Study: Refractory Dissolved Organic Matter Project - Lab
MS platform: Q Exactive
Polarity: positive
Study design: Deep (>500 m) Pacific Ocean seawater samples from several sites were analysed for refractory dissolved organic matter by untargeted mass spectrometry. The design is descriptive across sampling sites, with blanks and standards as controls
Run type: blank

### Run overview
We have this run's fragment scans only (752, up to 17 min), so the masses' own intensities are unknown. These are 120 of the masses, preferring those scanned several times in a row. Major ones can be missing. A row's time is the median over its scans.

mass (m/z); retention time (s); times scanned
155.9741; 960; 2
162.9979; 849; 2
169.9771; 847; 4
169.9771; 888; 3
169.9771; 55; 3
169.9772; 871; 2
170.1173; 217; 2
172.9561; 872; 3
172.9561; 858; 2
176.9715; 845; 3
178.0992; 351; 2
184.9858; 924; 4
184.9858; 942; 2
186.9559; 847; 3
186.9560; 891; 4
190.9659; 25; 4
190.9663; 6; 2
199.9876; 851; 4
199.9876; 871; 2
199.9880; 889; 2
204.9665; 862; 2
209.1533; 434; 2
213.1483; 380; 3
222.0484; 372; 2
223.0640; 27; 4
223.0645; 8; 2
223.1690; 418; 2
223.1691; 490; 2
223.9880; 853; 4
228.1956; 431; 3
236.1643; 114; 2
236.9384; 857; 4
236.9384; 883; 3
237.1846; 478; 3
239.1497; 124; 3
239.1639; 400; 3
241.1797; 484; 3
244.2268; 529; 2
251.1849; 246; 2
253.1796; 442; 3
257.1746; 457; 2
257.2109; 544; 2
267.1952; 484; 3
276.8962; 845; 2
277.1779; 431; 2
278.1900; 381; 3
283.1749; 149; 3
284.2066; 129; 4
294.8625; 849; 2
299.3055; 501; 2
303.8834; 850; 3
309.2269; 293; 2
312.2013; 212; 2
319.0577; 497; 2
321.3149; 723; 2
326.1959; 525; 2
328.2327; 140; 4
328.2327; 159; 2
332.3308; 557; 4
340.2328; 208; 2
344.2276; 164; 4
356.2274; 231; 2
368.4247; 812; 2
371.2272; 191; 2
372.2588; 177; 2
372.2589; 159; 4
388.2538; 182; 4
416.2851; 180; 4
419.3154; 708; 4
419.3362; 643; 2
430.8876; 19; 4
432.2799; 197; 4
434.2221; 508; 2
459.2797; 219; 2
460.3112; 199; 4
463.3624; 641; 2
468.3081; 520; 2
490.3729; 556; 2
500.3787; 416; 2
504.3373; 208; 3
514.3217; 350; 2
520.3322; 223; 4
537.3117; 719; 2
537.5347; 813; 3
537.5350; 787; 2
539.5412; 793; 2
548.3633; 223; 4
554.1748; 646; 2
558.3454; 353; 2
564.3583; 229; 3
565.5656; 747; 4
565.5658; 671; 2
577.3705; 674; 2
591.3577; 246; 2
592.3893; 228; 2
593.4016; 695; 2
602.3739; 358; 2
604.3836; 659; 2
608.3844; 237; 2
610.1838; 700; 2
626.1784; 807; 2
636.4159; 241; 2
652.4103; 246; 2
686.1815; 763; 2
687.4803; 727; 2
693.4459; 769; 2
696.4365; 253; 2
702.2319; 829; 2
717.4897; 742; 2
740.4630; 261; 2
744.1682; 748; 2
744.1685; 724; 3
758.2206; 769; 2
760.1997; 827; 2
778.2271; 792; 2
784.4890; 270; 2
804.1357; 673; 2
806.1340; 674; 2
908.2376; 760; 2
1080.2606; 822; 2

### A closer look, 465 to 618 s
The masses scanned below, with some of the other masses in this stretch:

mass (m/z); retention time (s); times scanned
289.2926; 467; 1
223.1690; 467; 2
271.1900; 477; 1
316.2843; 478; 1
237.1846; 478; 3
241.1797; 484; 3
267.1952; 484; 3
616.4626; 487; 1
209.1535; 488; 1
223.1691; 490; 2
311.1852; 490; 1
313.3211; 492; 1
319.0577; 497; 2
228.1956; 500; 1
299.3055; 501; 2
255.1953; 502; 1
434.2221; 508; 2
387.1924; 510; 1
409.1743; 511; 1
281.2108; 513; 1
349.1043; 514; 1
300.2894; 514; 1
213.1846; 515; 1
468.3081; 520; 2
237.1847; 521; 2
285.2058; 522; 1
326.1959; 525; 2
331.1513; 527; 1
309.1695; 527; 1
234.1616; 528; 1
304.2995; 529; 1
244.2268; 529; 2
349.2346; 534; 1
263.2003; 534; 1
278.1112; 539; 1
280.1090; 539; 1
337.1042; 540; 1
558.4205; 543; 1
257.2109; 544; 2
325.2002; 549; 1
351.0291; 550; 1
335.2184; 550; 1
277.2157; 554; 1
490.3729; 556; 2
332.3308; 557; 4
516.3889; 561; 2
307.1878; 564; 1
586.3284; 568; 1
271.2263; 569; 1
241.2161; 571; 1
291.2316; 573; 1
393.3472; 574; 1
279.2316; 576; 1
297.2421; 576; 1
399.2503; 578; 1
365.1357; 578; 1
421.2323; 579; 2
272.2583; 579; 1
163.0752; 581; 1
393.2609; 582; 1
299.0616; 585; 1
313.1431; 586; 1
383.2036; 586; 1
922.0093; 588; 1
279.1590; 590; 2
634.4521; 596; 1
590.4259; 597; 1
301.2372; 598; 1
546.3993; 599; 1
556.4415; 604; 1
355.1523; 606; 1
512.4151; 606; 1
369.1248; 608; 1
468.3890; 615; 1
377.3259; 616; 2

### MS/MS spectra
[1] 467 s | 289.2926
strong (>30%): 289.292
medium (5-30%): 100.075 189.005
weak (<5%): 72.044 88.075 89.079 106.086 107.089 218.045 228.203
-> Likely formula C17H37NO2 ([M+H]+, ion C17H38NO2+). What was isolated is the M+1 isotope of that ion.

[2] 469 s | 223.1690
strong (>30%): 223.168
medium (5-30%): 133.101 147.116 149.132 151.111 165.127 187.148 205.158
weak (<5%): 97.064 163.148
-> The ion is C14H23O2+.
Peak formulas, by exact mass:
- 97.064 C6H9O+
- 133.101 C10H13+
- 147.116 C11H15+
- 149.132 C11H17+
- 151.111 C10H15O+
- 163.148 C12H19+
- 165.127 C11H17O+
- 187.148 C14H19+
- 205.158 C14H21O+
- 223.168 C14H23O2+ (precursor)

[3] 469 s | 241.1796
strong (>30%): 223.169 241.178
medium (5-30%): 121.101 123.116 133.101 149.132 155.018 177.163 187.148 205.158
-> Likely formula C14H24O3 ([M+H]+, ion C14H25O3+).
Peak formulas, by exact mass:
- 121.101 C9H13+
- 123.116 C9H15+
- 149.132 C11H17+
- 177.163 C13H21+
- 187.148 C14H19+
- 205.158 C14H21O+
- 223.169 C14H23O2+
- 241.178 C14H25O3+ (precursor)

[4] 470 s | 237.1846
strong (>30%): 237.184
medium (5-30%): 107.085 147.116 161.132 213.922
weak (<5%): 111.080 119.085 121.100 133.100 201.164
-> Likely formula C15H24O2 ([M+H]+, ion C15H25O2+).
Peak formulas, by exact mass:
- 107.085 C8H11+
- 111.080 C7H11O+
- 119.085 C9H11+
- 121.100 C9H13+
- 133.100 C10H13+
- 147.116 C11H15+
- 161.132 C12H17+
- 201.164 C15H21+
- 237.184 C15H25O2+ (precursor)

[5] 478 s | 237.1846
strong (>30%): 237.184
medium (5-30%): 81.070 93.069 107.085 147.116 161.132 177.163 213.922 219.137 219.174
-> Likely formula C15H24O2 ([M+H]+, ion C15H25O2+).
Peak formulas, by exact mass:
- 81.070 C6H9+
- 93.069 C7H9+
- 107.085 C8H11+
- 147.116 C11H15+
- 161.132 C12H17+
- 177.163 C13H21+
- 219.174 C15H23O+
- 237.184 C15H25O2+ (precursor)

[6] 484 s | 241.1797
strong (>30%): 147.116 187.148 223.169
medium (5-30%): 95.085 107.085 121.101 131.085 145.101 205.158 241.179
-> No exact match. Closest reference: FA 18:2;O ([M+H]+ 297.2424), shifted by -56.0626 (-C4H8). (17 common, 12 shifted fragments) Formula C14H24O3, [M+H]+. Likely change: C4H8 fewer (shorter chain). The scaffold is a hypothesis.
Peak formulas, by exact mass:
- 95.085 C7H11+
- 107.085 C8H11+
- 121.101 C9H13+
- 131.085 C10H11+
- 145.101 C11H13+
- 147.116 C11H15+
- 187.148 C14H19+
- 205.158 C14H21O+
- 223.169 C14H23O2+
- 241.179 C14H25O3+ (precursor)

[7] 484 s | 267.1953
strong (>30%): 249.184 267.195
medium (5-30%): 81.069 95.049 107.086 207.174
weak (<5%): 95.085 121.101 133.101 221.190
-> The ion is C16H27O3+.
Peak formulas, by exact mass:
- 81.069 C6H9+
- 95.049 C6H7O+
- 95.085 C7H11+
- 107.086 C8H11+
- 121.101 C9H13+
- 133.101 C10H13+
- 207.174 C14H23O+
- 249.184 C16H25O2+
- 267.195 C16H27O3+ (precursor)

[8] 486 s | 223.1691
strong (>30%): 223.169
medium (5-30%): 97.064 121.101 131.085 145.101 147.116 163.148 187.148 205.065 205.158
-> The ion is C14H23O2+.
Peak formulas, by exact mass:
- 97.064 C6H9O+
- 121.101 C9H13+
- 145.101 C11H13+
- 147.116 C11H15+
- 163.148 C12H19+
- 187.148 C14H19+
- 205.158 C14H21O+
- 223.169 C14H23O2+ (precursor)

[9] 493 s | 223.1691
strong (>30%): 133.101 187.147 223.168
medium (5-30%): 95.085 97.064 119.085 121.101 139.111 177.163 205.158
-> Likely formula C14H22O2 ([M+H]+, ion C14H23O2+).
Peak formulas, by exact mass:
- 95.085 C7H11+
- 97.064 C6H9O+
- 119.085 C9H11+
- 121.101 C9H13+
- 133.101 C10H13+
- 139.111 C9H15O+
- 177.163 C13H21+
- 187.147 C14H19+
- 205.158 C14H21O+
- 223.168 C14H23O2+ (precursor)

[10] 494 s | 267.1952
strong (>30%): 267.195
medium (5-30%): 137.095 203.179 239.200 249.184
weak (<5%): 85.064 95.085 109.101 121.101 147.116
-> The ion is C16H27O3+.
Peak formulas, by exact mass:
- 85.064 C5H9O+
- 95.085 C7H11+
- 109.101 C8H13+
- 121.101 C9H13+
- 137.095 C9H13O+
- 147.116 C11H15+
- 203.179 C15H23+
- 239.200 C15H27O2+
- 249.184 C16H25O2+
- 267.195 C16H27O3+ (precursor)

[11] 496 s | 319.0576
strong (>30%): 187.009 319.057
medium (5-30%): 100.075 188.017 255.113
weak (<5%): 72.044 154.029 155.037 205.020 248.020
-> Likely formula C10H20N2O2S3 ([M+Na]+, ion C10H20N2NaO2S3+).
Peak formulas, by exact mass:
- 100.075 C5H10NO+
- 154.029 C5H9NNaOS+
- 188.017 C5H11NNaOS2+
- 255.113 C10H20N2NaO2S+
- 319.057 C10H20N2NaO2S3+ (precursor)
Ranked candidates for C10H20N2O2S3 [M+Na]+:
- 20% CCN(CC)C(=O)SSSC(=O)N(CC)CC (in silico)
- 80% other

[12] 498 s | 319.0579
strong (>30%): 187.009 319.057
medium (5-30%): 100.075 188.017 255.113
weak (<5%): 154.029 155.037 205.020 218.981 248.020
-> Likely formula C10H20N2O2S3 ([M+Na]+, ion C10H20N2NaO2S3+).
Peak formulas, by exact mass:
- 100.075 C5H10NO+
- 154.029 C5H9NNaOS+
- 188.017 C5H11NNaOS2+
- 255.113 C10H20N2NaO2S+
- 319.057 C10H20N2NaO2S3+ (precursor)
Ranked candidates for C10H20N2O2S3 [M+Na]+:
- 20% CCN(CC)C(=O)SSSC(=O)N(CC)CC (in silico)
- 80% other

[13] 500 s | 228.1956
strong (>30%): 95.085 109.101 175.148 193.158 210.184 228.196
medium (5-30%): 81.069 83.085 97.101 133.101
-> The ion is C13H26NO2+. Likely class: Fatty Acyls.
Peak formulas, by exact mass:
- 81.069 C6H9+
- 83.085 C6H11+
- 95.085 C7H11+
- 97.101 C7H13+
- 109.101 C8H13+
- 133.101 C10H13+
- 175.148 C13H19+
- 193.158 C13H21O+
- 210.184 C13H24NO+
- 228.196 C13H26NO2+ (precursor)

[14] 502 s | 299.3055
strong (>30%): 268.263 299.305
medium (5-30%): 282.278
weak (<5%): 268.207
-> Likely formula C18H38N2O ([M+H]+, ion C18H39N2O+).
Peak formulas, by exact mass:
- 268.263 C17H34NO+
- 282.278 C18H36NO+
- 299.305 C18H39N2O+ (precursor)
Ranked candidates for C18H38N2O [M+H]+:
- 39% N-[3-(methylamino)propyl]tetradecanamide, CCCCCCCCCCCCCC(=O)NCCCNC
- 61% other

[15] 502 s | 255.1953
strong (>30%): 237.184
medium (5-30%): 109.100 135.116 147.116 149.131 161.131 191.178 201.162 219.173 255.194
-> Likely formula C15H26O3 ([M+H]+, ion C15H27O3+).
Peak formulas, by exact mass:
- 109.100 C8H13+
- 135.116 C10H15+
- 149.131 C11H17+
- 191.178 C14H23+
- 201.162 C15H21+
- 219.173 C15H23O+
- 237.184 C15H25O2+
- 255.194 C15H27O3+ (precursor)
Ranked candidates for C15H26O3 [M+H]+:
- 16% 3,4-Dihydroxydihydroagarofuran, CC1(C)OC23CC1CCC2(C)CCC(O)C3(C)O
- 8% Gloeosteretriol, CC1C(O)CC2(O)CC3(O)CC(C)(C)CC3C12C
- 76% other

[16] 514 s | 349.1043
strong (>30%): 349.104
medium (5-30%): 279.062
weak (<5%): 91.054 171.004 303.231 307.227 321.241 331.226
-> Ion formula probably C19H18NaO5+.
Peak formulas, by exact mass:
- 91.054 C7H7+
- 279.062 C15H12NaO4+
- 349.104 C19H18NaO5+ (precursor)

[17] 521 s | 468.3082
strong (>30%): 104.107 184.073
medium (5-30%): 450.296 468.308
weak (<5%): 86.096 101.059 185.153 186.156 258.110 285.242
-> lysophosphatidylcholine; LPC 14:0; C22H46NO7P; [M+H]+.
Peak formulas, by exact mass:
- 86.096 C5H12N+
- 104.107 C5H14NO+
- 184.073 C5H15NO4P+
- 285.242 C17H33O3+
- 450.296 C22H45NO6P+
- 468.308 C22H47NO7P+ (precursor)

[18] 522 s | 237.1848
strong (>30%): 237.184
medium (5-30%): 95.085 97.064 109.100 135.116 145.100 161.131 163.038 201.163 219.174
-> The ion is C15H25O2+.
Peak formulas, by exact mass:
- 95.085 C7H11+
- 97.064 C6H9O+
- 109.100 C8H13+
- 135.116 C10H15+
- 161.131 C12H17+
- 201.163 C15H21+
- 219.174 C15H23O+
- 237.184 C15H25O2+ (precursor)

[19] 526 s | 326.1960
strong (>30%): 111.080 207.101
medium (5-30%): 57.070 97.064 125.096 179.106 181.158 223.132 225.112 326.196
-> Ion formula probably C17H28NO5+.
Peak formulas, by exact mass:
- 57.070 C4H9+
- 97.064 C6H9O+
- 111.080 C7H11O+
- 125.096 C8H13O+
- 179.106 C11H15O2+
- 181.158 C12H21O+
- 207.101 C12H15O3+
- 223.132 C13H19O3+
- 225.112 C12H17O4+
- 326.196 C17H28NO5+ (precursor)

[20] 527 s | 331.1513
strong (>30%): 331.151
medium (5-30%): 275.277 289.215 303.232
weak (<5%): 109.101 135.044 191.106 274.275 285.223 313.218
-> Ion formula probably C17H24NaO5+. Another ion of the same compound would help confirm this.

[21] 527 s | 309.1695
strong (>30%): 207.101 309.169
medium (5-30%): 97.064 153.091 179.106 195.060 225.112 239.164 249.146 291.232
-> Likely formula C17H24O5 ([M+H]+, ion C17H25O5+).
Peak formulas, by exact mass:
- 97.064 C6H9O+
- 153.091 C9H13O2+
- 179.106 C11H15O2+
- 207.101 C12H15O3+
- 225.112 C12H17O4+
- 239.164 C14H23O3+
- 309.169 C17H25O5+ (precursor)

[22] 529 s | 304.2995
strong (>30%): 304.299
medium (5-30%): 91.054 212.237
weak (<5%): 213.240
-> Benzododecinium, CCCCCCCCCCCC[N+](C)(C)Cc1ccccc1 or a close isomer (C21H38N, [M]+). Likely class: Benzene and substituted derivatives.
Peak formulas, by exact mass:
- 91.054 C7H7+
- 212.237 C14H30N+
- 304.299 C21H38N+ (precursor)

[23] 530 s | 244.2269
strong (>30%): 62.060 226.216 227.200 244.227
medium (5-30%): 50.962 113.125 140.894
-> [M+H]+ of NAE 12:0, C14H29NO2 (rule-based lipid annotation).
Peak formulas, by exact mass:
- 62.060 C2H8NO+
- 226.216 C14H28NO+
- 227.200 C14H27O2+
- 244.227 C14H30NO2+ (precursor)

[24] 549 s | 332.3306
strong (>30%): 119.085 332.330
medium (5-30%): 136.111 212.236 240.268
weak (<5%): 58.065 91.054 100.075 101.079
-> The ion is C23H42N+. Likely class: Benzene and substituted derivatives.
Peak formulas, by exact mass:
- 91.054 C7H7+
- 119.085 C9H11+
- 136.111 C9H14N+
- 212.236 C14H30N+
- 240.268 C16H34N+
- 332.330 C23H42N+ (precursor)

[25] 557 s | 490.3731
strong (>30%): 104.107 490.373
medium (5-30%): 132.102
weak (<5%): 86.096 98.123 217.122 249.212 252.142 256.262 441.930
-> [M+H]+ of C26H51NO7; probably LDGCC 16:0, CCCCCCCCCCCCCCCC(=O)OCC(O)COC(OCC[N+](C)(C)C)C(=O)[O-] or a near isomer.
Peak formulas, by exact mass:
- 86.096 C5H12N+
- 104.107 C5H14NO+
- 132.102 C6H14NO2+
- 256.262 C16H34NO+
- 490.373 C26H52NO7+ (precursor)

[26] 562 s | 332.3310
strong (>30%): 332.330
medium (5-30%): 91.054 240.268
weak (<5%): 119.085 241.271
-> Benzyl-dimethyl-tetradecylammonium, CCCCCCCCCCCCCC[N+](C)(C)Cc1ccccc1 or a close isomer (C23H42N, [M]+). Likely class: Benzene and substituted derivatives.
Peak formulas, by exact mass:
- 91.054 C7H7+
- 119.085 C9H11+
- 240.268 C16H34N+
- 332.330 C23H42N+ (precursor)

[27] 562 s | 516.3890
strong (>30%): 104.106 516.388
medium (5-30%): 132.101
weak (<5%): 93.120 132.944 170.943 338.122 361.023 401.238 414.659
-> [M+H]+ of C28H53NO7; probably LDGCC 18:1, CCCCCCCCC=CCCCCCCCC(=O)OCC(O)COC(OCC[N+](C)(C)C)C(=O)[O-] or a near isomer.
Peak formulas, by exact mass:
- 104.106 C5H14NO+
- 132.101 C6H14NO2+
- 516.388 C28H54NO7+ (precursor)

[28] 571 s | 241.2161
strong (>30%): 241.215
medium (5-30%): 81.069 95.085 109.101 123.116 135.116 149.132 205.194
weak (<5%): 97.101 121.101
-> Likely formula C15H28O2 ([M+H]+, ion C15H29O2+).
Peak formulas, by exact mass:
- 81.069 C6H9+
- 95.085 C7H11+
- 97.101 C7H13+
- 109.101 C8H13+
- 121.101 C9H13+
- 123.116 C9H15+
- 205.194 C15H25+
- 241.215 C15H29O2+ (precursor)

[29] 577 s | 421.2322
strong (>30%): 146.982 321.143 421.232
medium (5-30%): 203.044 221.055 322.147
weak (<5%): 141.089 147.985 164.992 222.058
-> Likely formula C18H39O7P ([M+Na]+, ion C18H39NaO7P+). Likely class: Organic phosphoric acids and derivatives.
Peak formulas, by exact mass:
- 146.982 C2H5NaO4P+
- 203.044 C6H13NaO4P+
- 221.055 C6H15NaO5P+
- 321.143 C12H27NaO6P+
- 421.232 C18H39NaO7P+ (precursor)
Ranked candidates for C18H39O7P [M+Na]+:
- 17% Tri(butoxyethyl)phosphate, CCCCOCCOP(=O)(OCCOCCCC)OCCOCCCC
- 83% other

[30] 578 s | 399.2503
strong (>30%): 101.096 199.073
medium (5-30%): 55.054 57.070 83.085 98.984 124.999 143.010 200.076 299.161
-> Comes out with scan 29, and the two masses fit one molecule, C18H39O7P, as [M+Na]+ there and [M+H]+ here. Putatively Tri(butoxyethyl)phosphate (C18H39O7P, [M+H]+): CCCCOCCOP(=O)(OCCOCCCC)OCCOCCCC. Compound class: Organic acids and derivatives > Organic phosphoric acids and derivatives.
Peak formulas, by exact mass:
- 57.070 C4H9+
- 83.085 C6H11+
- 98.984 H4O4P+
- 101.096 C6H13O+
- 124.999 C2H6O4P+
- 143.010 C2H8O5P+
- 199.073 C6H16O5P+
- 299.161 C12H28O6P+

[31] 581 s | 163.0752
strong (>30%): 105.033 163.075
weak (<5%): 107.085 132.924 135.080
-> The ion is C10H11O2+. Possibly formed in the source.
Peak formulas, by exact mass:
- 105.033 C7H5O+
- 163.075 C10H11O2+ (precursor)

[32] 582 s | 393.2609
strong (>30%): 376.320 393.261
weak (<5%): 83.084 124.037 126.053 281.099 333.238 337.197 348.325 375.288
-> Ion formula probably C21H38NaO5+. Another ion of the same compound would help confirm this.

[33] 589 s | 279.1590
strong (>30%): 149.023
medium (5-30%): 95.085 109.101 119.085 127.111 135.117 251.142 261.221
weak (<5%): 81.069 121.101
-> Likely formula C16H22O4 ([M+H]+, ion C16H23O4+). Likely class: Benzene and substituted derivatives.
Peak formulas, by exact mass:
- 81.069 C6H9+
- 95.085 C7H11+
- 109.101 C8H13+
- 119.085 C9H11+
- 121.101 C9H13+
- 127.111 C8H15O+
- 135.117 C10H15+
- 149.023 C8H5O3+

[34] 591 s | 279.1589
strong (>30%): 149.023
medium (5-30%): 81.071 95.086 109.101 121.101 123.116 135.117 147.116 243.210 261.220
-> Likely formula C16H22O4 ([M+H]+, ion C16H23O4+). Likely class: Benzene and substituted derivatives.
Peak formulas, by exact mass:
- 95.086 C7H11+
- 109.101 C8H13+
- 121.101 C9H13+
- 123.116 C9H15+
- 135.117 C10H15+
- 147.116 C11H15+
- 149.023 C8H5O3+
Ranked candidates for C16H22O4 [M+H]+:
- 25% Octyl hydrogen phthalate, CCCCCCCCOC(=O)c1ccccc1C(=O)O
- 9% Dibutyl phthalate, CCCCOC(=O)c1ccccc1C(=O)OCCCC
- 6% Diisobutyl phthalate, CC(C)COC(=O)c1ccccc1C(=O)OCC(C)C
- 6% 1-O-butyl 2-O-tert-butyl benzene-1,2-dicarboxylate, CCCCOC(=O)c1ccccc1C(=O)OC(C)(C)C
- 54% other

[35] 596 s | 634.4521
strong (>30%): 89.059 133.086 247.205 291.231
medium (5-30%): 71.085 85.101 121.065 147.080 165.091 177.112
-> [M+NH4]+ of Nonoxynol-9 (C33H60O10); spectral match. C(COCCOCCOCCOCCOCCO)OCCOCCOCCOc1ccc(CCCCCCCCC)cc1. Compound class: Phenol ethers.
Peak formulas, by exact mass:
- 71.085 C5H11+ (*CCCCC)
- 85.101 C6H13+ (*CCCCCC)
- 89.059 C4H9O2+ (*CCOCCO)
- 121.065 C8H9O+
- 133.086 C6H13O3+ (*CCOCCOCCO)
- 147.080 C10H11O+
- 165.091 C10H13O2+
- 177.112 C8H17O4+ (*CCOCCOCCOCCO)
- 247.205 C17H27O+ (*CCOc1ccc(CCCCCCCCC)cc1)
- 291.231 C19H31O2+ (*CCOCCOc1ccc(CCCCCCCCC)cc1)

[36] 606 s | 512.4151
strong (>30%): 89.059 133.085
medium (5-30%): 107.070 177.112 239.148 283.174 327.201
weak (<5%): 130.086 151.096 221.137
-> Likely formula C26H54O8 ([M+NH4]+, ion C26H58NO8+). Likely class: Organooxygen compounds.
Peak formulas, by exact mass:
- 89.059 C4H9O2+
- 107.070 C4H11O3+
- 133.085 C6H13O3+
- 177.112 C8H17O4+
- 239.148 C10H23O6+
- 283.174 C12H27O7+
- 327.201 C14H31O8+

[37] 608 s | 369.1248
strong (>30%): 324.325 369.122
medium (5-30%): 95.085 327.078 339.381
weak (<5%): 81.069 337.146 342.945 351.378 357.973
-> Ion formula probably C21H22O4P+. A better scan would help confirm this.

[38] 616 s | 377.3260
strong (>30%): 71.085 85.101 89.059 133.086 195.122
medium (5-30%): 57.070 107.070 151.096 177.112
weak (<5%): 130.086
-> [M+H]+ of C21H44O5; a weak lead is 2-[2-[2-(2-tridecoxyethoxy)ethoxy]ethoxy]ethanol, CCCCCCCCCCCCCOCCOCCOCCOCCO or something close to it. Likely class: Organooxygen compounds.
Peak formulas, by exact mass:
- 57.070 C4H9+
- 71.085 C5H11+
- 85.101 C6H13+
- 107.070 C4H11O3+
- 151.096 C6H15O4+
- 195.122 C8H19O5+

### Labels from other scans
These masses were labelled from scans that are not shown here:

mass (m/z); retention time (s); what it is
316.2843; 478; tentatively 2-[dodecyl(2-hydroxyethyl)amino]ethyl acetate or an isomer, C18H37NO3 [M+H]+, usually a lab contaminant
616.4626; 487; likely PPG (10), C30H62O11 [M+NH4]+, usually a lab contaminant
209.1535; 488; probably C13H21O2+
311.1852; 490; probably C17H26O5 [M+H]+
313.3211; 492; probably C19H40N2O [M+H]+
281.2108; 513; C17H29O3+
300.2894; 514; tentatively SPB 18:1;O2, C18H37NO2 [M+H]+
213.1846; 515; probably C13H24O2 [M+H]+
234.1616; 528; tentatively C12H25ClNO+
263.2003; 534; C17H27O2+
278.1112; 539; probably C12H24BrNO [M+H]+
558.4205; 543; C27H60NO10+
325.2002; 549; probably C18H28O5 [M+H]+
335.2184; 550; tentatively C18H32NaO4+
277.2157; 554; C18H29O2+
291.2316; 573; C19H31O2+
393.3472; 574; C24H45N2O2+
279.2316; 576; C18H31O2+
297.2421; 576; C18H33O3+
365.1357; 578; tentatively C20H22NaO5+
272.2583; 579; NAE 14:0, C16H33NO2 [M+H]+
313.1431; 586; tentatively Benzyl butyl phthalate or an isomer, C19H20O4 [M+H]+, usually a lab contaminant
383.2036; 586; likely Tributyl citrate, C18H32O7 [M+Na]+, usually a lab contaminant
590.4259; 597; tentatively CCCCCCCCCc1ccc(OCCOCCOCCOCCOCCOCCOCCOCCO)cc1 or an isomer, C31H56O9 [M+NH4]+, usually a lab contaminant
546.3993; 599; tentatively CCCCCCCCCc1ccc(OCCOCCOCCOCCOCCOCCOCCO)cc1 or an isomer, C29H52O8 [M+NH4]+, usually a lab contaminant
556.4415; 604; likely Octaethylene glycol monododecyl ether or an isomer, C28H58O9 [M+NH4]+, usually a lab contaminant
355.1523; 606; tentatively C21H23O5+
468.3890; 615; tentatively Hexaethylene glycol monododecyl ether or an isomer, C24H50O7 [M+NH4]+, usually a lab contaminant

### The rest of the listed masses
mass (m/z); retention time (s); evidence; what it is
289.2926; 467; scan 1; perhaps an isotope peak of C17H38NO2+
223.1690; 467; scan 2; C14H23O2+
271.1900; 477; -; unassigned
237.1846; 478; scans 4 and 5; probably C15H24O2 [M+H]+
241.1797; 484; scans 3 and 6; probably C14H24O3 [M+H]+
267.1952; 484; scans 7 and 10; C16H27O3+
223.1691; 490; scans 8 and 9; probably C14H22O2 [M+H]+
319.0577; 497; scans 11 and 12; probably C10H20N2O2S3 [M+Na]+
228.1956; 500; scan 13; C13H26NO2+
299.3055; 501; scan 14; probably C18H38N2O [M+H]+
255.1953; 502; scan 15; probably C15H26O3 [M+H]+
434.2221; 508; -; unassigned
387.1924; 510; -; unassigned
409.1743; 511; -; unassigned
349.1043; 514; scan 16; tentatively C19H18NaO5+
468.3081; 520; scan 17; LPC 14:0, C22H46NO7P [M+H]+
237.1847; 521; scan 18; C15H25O2+
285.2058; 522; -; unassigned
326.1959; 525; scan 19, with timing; probably [M+NH4]+ of the molecule that gives 309.1695 (C17H24O5)
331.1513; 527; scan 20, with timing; probably [M+Na]+ of the molecule that gives 309.1695 (C17H24O5)
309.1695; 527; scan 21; probably C17H24O5 [M+H]+
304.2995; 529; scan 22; Benzododecinium or an isomer, C21H38N [M]+, usually a lab contaminant
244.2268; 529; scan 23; NAE 12:0, C14H29NO2 [M+H]+
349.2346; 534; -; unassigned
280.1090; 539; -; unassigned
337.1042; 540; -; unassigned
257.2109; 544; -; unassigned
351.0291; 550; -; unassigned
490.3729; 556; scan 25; likely LDGCC 16:0 or an isomer, C26H51NO7 [M+H]+
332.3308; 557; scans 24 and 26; Benzyl-dimethyl-tetradecylammonium or an isomer, C23H42N [M]+, usually a lab contaminant
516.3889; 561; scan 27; likely LDGCC 18:1 or an isomer, C28H53NO7 [M+H]+
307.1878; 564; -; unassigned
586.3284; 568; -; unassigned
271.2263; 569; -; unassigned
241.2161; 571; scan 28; probably C15H28O2 [M+H]+
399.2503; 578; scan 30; putatively Tri(butoxyethyl)phosphate, C18H39O7P [M+H]+, usually a lab contaminant
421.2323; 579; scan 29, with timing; probably [M+Na]+ of the molecule that gives 399.2503 (putatively Tri(butoxyethyl)phosphate), usually a lab contaminant
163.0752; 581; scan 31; C10H11O2+
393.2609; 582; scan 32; tentatively C21H38NaO5+
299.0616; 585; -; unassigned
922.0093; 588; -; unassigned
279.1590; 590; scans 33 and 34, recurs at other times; probably C16H22O4 [M+H]+ (perhaps background, or a peak's tail)
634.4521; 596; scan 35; putatively Nonoxynol-9, C33H60O10 [M+NH4]+, usually a lab contaminant
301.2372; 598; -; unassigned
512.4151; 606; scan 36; probably C26H54O8 [M+NH4]+
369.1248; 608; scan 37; tentatively C21H22O4P+
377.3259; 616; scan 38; tentatively 2-[2-[2-(2-tridecoxyethoxy)ethoxy]ethoxy]ethanol or an isomer, C21H44O5 [M+H]+, usually a lab contaminant

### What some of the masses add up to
- At 527 s, 3 masses probably come from one molecule, C17H24O5: 309.1695 [M+H]+, 331.1513 [M+Na]+ and 326.1959 [M+NH4]+.
- At 578 s, 2 masses probably come from one molecule, putatively Tri(butoxyethyl)phosphate (C18H39O7P), usually a lab contaminant: 399.2503 [M+H]+ and 421.2323 [M+Na]+.